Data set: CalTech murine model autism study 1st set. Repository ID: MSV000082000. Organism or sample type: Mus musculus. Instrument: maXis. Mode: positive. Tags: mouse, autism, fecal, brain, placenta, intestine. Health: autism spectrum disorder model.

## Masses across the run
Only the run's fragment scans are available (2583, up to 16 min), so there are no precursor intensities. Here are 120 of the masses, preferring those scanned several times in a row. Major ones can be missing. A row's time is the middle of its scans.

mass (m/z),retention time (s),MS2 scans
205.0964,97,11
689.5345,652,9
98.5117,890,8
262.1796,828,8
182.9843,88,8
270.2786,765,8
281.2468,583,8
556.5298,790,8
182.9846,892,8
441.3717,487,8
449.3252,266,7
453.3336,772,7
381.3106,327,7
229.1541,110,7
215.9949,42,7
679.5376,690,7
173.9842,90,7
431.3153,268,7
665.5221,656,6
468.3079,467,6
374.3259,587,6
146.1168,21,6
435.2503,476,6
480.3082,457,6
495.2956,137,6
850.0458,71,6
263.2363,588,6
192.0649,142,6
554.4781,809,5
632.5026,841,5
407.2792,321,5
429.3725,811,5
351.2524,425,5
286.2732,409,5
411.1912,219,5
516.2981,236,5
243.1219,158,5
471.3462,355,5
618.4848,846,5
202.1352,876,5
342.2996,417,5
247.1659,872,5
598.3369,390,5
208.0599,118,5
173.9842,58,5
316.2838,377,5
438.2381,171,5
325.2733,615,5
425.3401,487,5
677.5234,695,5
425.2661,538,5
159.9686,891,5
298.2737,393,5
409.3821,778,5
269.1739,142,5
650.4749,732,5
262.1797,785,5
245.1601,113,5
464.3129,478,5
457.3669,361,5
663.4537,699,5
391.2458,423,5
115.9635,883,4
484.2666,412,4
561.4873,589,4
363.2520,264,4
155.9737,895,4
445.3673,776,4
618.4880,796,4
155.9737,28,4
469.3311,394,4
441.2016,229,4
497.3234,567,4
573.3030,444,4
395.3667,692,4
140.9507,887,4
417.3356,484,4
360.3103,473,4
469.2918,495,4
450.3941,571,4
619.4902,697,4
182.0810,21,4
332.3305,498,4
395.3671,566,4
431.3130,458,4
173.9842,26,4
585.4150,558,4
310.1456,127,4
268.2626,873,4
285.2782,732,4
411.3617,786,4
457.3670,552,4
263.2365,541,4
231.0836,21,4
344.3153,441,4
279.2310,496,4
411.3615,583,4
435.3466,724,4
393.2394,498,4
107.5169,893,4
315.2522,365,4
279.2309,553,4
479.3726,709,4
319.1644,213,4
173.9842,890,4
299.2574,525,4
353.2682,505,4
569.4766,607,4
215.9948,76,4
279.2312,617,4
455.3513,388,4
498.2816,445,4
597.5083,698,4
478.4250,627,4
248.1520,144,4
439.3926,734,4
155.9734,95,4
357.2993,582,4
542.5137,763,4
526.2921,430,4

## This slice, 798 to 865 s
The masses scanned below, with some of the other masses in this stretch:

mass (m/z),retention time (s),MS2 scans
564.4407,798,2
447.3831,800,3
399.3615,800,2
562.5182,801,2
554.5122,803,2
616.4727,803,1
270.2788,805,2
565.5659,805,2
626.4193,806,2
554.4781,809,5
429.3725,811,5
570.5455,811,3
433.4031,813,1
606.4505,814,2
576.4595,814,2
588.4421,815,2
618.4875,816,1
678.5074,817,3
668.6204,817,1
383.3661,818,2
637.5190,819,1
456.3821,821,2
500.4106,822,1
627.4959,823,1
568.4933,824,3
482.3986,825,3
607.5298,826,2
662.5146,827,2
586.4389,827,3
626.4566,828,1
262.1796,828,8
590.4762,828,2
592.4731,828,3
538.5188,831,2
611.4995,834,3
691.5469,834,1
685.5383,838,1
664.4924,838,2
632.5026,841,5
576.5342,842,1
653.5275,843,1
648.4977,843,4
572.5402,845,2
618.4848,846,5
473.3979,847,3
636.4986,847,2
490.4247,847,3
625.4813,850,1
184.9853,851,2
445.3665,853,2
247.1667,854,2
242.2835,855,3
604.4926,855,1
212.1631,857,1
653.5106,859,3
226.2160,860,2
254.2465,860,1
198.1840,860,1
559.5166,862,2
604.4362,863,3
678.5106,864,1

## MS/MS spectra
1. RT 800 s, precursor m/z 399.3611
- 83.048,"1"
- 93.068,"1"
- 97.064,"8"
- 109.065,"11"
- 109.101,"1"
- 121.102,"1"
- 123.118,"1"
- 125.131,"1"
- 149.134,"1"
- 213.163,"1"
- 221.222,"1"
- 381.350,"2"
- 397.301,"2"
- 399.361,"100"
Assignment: Composition C28H47O+; not identified further. (p = 1.00). Class: Steroids and steroid derivatives.
Peak assignments:
93.068 = C7H9+
97.064 = C6H9O+
109.065 = C7H9O+
109.101 = C8H13+
213.163 = C16H21+
381.350 = C28H45+
399.361 = precursor
Possible structures for C28H46O [M+H]+ (probability):
CCC(C)CCCC(C)C1CCC2C3CCC4=CC(=O)CCC4(C)C3CCC12C, p=0.21
campest-4-en-3-one, CC(C)C(C)CCC(C)C1CCC2C3CCC4=CC(=O)CCC4(C)C3CCC12C, p=0.11
Dihydrotachysterol, CC1CCC(O)CC1=CC=C1CCCC2(C)C1CCC2C(C)C=CC(C)C(C)C, p=0.05
CCC(CCCC(C)C)C1CCC2C3CCC4=CC(=O)CCC4(C)C3CCC12C, p=0.05
CC(C)CCCC(C)C1CCC2C3C(C)CC4=CC(=O)CCC4(C)C3CCC12C, p=0.04
none of these, p=0.54

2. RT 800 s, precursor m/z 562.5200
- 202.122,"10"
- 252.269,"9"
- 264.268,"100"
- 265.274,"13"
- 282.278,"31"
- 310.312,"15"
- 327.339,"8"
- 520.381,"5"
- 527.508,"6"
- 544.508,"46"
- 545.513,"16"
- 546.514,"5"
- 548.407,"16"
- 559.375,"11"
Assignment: ceramide; Cer 18:1;O2/18:2; C36H67NO3; [M+H]+.
Peak assignments:
202.122 = C13H16NO+
264.268 = C18H34N+
282.278 = C18H36NO+
544.508 = C36H66NO2+

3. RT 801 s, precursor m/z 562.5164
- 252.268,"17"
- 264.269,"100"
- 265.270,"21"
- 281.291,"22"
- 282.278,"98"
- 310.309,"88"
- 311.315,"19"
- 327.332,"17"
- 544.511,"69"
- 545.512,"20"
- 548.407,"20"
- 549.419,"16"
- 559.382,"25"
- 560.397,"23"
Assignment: Lipid: Cer 18:1;O2/18:2 (C36H67NO3, [M+H]+).
Peak assignments:
252.268 = C17H34N+
282.278 = C18H36NO+
310.309 = C20H40NO+

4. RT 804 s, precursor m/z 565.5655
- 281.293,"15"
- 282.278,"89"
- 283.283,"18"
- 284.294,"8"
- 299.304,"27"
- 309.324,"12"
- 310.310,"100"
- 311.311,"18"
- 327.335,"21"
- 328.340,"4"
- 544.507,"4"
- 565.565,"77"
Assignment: C36H73N2O2+; most likely C36H72N2O2 as [M+H]+. No structure assigned. (p = 0.98).
Peak assignments:
281.293 = C18H37N2+
282.278 = C18H36NO+
284.294 = C18H38NO+
299.304 = C18H39N2O+
310.310 = C20H40NO+
327.335 = C20H43N2O+
565.565 = precursor
Possible structures for C36H72N2O2 [M+H]+ (probability):
N-[2-(hexadecanoylamino)ethyl]octadecanamide, CCCCCCCCCCCCCCCCCC(=O)NCCNC(=O)CCCCCCCCCCCCCCC, p=0.52
none of these, p=0.48

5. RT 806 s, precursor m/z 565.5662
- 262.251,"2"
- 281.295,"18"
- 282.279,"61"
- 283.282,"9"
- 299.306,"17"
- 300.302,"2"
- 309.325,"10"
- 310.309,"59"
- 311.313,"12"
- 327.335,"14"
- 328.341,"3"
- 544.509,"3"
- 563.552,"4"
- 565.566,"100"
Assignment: C36H73N2O2+; most likely C36H72N2O2 as [M+H]+. No structure assigned. (p = 0.98). Class: Fatty Acyls.
Peak assignments:
282.279 = C18H36NO+
309.325 = C20H41N2+
310.309 = C20H40NO+
327.335 = C20H43N2O+
565.566 = precursor
Possible structures for C36H72N2O2 [M+H]+ (probability):
N-[2-(hexadecanoylamino)ethyl]octadecanamide, CCCCCCCCCCCCCCCCCC(=O)NCCNC(=O)CCCCCCCCCCCCCCC, p=0.52
none of these, p=0.48

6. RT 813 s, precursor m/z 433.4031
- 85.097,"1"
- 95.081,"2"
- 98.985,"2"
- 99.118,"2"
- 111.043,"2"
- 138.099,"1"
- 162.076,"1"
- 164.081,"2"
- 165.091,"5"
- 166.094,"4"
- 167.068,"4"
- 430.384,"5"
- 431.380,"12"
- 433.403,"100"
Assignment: Not annotated.

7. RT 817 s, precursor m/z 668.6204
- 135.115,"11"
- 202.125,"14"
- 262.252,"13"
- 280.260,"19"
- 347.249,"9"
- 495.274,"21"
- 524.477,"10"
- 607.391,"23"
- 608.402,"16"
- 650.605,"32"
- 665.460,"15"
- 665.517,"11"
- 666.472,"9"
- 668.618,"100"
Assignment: Ion formula probably C41H82NO5+. A better scan would help confirm this.

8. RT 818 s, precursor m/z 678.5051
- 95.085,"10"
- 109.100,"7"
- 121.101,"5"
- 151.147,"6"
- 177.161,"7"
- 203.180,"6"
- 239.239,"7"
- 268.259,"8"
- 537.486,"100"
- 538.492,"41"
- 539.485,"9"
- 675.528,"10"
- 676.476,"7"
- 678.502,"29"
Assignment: phosphatidylethanolamine; PE 31:0; C36H72NO8P; [M+H]+.
Peak assignments:
95.085 = C7H11+
109.100 = C8H13+
121.101 = C9H13+
151.147 = C11H19+
537.486 = C34H65O4+
678.502 = precursor

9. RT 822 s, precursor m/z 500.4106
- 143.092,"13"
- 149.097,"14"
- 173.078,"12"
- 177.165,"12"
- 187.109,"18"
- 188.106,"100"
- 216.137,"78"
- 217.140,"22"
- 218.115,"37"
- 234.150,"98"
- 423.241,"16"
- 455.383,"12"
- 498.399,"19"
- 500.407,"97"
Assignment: By mass alone: 143.092 C5H11N4O+.

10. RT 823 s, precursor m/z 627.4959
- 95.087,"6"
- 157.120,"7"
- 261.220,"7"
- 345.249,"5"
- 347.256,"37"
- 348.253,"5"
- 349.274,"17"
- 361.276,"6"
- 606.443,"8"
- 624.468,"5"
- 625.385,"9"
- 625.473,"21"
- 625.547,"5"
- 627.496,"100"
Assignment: Ion formula probably C40H67O5+.

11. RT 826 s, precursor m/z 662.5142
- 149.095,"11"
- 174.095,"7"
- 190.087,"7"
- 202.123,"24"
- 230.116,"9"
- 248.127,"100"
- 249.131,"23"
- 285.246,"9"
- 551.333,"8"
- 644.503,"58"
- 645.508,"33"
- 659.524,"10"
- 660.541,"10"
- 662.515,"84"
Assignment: Precursor loses H2O to 644.503. By mass alone: 149.095 C10H13O+.

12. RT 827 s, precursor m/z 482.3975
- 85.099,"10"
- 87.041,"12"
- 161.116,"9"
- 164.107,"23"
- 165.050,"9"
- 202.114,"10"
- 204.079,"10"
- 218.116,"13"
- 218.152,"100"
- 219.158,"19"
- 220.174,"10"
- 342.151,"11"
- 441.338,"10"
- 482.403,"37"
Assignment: By mass alone: 161.116 C8H17O3+. Ranked ion formulas (unconfirmed): C32H52NO2+ 0.14.

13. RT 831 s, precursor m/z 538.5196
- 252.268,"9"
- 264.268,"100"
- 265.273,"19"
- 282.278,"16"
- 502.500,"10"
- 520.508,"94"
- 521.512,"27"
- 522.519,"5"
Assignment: [M+H]+ of Cer 18:1;O2/16:0, C34H67NO3 (rule-based lipid annotation). Double-bond positions are not determined.
Peak assignments:
252.268 = C17H34N+
264.268 = C18H34N+
282.278 = C18H36NO+
520.508 = C34H66NO2+

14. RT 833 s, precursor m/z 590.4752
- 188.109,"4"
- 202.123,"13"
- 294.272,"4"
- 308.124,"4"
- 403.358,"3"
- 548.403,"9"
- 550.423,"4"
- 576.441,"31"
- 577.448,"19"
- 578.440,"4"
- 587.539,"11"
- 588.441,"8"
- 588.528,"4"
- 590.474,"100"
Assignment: Ion formula probably C34H65NNaO5+. Another ion of the same compound would help confirm this.

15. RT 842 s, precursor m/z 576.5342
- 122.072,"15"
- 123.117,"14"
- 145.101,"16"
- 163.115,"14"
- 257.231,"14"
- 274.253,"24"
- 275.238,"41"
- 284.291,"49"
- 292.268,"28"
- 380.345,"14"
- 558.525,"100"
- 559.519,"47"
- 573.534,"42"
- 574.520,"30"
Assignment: Ion formula probably C37H70NO3+.

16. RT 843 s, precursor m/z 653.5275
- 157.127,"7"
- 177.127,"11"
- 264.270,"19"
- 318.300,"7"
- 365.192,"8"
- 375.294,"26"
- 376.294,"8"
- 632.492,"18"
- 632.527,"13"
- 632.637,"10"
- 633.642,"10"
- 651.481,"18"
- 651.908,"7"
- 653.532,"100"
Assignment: No confident match or formula.

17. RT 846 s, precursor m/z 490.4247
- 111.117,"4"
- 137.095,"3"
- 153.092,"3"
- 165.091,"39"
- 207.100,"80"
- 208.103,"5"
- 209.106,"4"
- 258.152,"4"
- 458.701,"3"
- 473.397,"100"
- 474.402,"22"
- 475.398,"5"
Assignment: [M+NH4]+ of C31H52O3; probably alpha-TOCHOPHERYL ACETATE, CC(=O)Oc1c(C)c(C)c2c(c1C)CCC(C)(CCCC(C)CCCC(C)CCCC(C)C)O2 or a near isomer. (p = 0.76). Class: Prenol lipids.
Peak assignments:
165.091 = C10H13O2+
207.100 = C12H15O3+
473.397 = C31H53O3+

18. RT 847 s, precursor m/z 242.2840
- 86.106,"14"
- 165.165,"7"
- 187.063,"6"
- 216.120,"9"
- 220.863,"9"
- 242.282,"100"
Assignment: Ion formula probably C16H36N+.

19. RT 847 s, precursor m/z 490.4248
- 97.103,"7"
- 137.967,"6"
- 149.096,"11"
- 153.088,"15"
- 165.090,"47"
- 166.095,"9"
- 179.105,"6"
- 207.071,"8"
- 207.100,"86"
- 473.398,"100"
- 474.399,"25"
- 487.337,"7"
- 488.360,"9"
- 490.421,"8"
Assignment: [M+NH4]+ of C31H52O3; probably alpha-TOCHOPHERYL ACETATE, CC(=O)Oc1c(C)c(C)c2c(c1C)CCC(C)(CCCC(C)CCCC(C)CCCC(C)C)O2 or a near isomer. (p = 0.75). Class: Prenol lipids.
Peak assignments:
149.096 = C10H13O+
165.090 = C10H13O2+
179.105 = C11H15O2+
207.100 = C12H15O3+
473.398 = C31H53O3+
490.421 = precursor

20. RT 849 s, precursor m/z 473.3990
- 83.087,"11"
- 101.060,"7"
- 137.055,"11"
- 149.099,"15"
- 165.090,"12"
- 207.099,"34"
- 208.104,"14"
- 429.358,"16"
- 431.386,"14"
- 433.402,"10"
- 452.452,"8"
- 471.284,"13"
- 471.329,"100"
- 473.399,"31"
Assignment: Elutes with scan 17, and together they fit one molecule, C31H52O3, as [M+NH4]+ there and [M+H]+ here. The ion is then C31H53O3+.

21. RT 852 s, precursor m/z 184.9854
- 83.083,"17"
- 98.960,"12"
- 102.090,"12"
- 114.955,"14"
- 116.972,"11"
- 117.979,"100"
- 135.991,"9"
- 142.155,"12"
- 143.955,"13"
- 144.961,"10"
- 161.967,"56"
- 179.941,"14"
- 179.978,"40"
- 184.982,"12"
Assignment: Likely inorganic or metal-containing ion. (p = 0.80)

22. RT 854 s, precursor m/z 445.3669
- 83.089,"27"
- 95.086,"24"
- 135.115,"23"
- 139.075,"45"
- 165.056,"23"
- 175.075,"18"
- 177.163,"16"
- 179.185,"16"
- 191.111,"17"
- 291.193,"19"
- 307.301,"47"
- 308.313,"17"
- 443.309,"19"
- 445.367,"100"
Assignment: Ion formula probably C29H49O3+.

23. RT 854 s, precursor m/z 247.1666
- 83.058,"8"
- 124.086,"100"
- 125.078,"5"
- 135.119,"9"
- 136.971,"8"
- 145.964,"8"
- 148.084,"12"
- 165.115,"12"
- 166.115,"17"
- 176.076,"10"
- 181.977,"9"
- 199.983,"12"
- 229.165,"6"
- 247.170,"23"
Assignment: Ion formula probably C12H19N6+. A better scan would help confirm this. (p = 0.89).
Peak assignments:
124.086 = C6H10N3+

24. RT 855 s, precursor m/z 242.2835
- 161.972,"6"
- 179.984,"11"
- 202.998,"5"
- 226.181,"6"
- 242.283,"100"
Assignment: Composition C16H36N+; not identified further.

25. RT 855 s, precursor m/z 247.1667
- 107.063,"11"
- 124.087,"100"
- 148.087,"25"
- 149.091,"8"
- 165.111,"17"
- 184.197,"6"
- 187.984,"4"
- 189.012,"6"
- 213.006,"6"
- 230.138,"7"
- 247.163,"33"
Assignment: Ion formula probably C12H19N6+. A better scan would help confirm this. (p = 0.79).
Peak assignments:
124.087 = C6H10N3+
148.087 = C8H10N3+
247.163 = precursor

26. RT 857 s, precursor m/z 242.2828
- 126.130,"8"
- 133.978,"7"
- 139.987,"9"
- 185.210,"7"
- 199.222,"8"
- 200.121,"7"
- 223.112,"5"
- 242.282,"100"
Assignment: Ion formula probably C16H36N+. A better scan would help confirm this.

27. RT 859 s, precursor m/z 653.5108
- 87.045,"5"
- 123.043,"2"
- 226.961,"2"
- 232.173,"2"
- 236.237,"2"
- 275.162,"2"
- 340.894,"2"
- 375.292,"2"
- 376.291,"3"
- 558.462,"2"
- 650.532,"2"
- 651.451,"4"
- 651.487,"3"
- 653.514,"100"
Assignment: By mass alone: 123.043 C7H7O2+.

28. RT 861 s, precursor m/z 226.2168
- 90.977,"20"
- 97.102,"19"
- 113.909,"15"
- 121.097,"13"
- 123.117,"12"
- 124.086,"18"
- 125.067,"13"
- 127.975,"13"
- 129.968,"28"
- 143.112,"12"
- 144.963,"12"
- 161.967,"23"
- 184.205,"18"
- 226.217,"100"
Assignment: Precursor loses C2H2O to 184.205.

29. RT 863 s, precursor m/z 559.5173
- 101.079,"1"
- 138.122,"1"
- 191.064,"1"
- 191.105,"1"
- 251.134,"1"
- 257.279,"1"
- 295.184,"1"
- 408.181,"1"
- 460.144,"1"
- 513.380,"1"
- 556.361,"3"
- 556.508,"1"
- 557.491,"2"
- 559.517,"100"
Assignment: Composition C34H68N2NaO2+; not identified further. Another ion of the same compound would help confirm this.

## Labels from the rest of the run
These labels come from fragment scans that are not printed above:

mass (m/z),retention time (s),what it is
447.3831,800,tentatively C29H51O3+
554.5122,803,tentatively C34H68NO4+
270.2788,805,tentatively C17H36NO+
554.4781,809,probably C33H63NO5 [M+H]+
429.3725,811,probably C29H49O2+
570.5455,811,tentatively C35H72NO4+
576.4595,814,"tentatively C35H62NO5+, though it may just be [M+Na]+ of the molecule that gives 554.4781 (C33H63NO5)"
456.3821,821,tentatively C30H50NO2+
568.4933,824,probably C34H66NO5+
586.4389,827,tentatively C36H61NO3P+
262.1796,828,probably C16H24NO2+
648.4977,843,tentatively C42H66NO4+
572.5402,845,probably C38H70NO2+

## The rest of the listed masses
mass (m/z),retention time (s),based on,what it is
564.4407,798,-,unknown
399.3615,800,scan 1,C28H47O+
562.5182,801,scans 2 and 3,"Cer 18:1;O2/18:2, C36H67NO3 [M+H]+"
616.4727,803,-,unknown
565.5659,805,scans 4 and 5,probably C36H72N2O2 [M+H]+
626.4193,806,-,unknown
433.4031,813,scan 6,unknown
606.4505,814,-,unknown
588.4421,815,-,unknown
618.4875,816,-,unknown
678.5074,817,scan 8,"PE 31:0, C36H72NO8P [M+H]+"
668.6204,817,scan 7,tentatively C41H82NO5+
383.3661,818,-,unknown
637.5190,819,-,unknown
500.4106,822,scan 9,unknown
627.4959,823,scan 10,tentatively C40H67O5+
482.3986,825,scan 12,unknown
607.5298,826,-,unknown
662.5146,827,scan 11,unknown
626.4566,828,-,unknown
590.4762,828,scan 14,tentatively C34H65NNaO5+
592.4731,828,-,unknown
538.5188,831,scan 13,"Cer 18:1;O2/16:0, C34H67NO3 [M+H]+"
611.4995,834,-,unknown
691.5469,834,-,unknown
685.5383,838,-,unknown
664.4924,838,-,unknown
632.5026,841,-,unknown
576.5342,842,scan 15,tentatively C37H70NO3+
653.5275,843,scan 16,unknown
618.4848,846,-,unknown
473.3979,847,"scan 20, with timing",probably [M+H]+ of the molecule that gives 490.4247 (likely alpha-TOCHOPHERYL ACETATE or an isomer)
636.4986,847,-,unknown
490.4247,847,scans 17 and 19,"likely alpha-TOCHOPHERYL ACETATE or an isomer, C31H52O3 [M+NH4]+"
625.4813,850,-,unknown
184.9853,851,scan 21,probably an inorganic or metal-containing ion
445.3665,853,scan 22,tentatively C29H49O3+
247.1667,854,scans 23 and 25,tentatively C12H19N6+
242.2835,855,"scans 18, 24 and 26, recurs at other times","tentatively C16H36N+ (perhaps background, or a peak's tail)"
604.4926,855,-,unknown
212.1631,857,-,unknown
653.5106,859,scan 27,unknown
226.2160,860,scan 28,unknown
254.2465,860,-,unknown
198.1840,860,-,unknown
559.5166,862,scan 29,probably C34H68N2NaO2+
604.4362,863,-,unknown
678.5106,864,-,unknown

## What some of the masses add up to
- At 847 s, 2 masses probably come from one molecule, likely alpha-TOCHOPHERYL ACETATE or an isomer (C31H52O3): 490.4247 [M+NH4]+ and 473.3979 [M+H]+.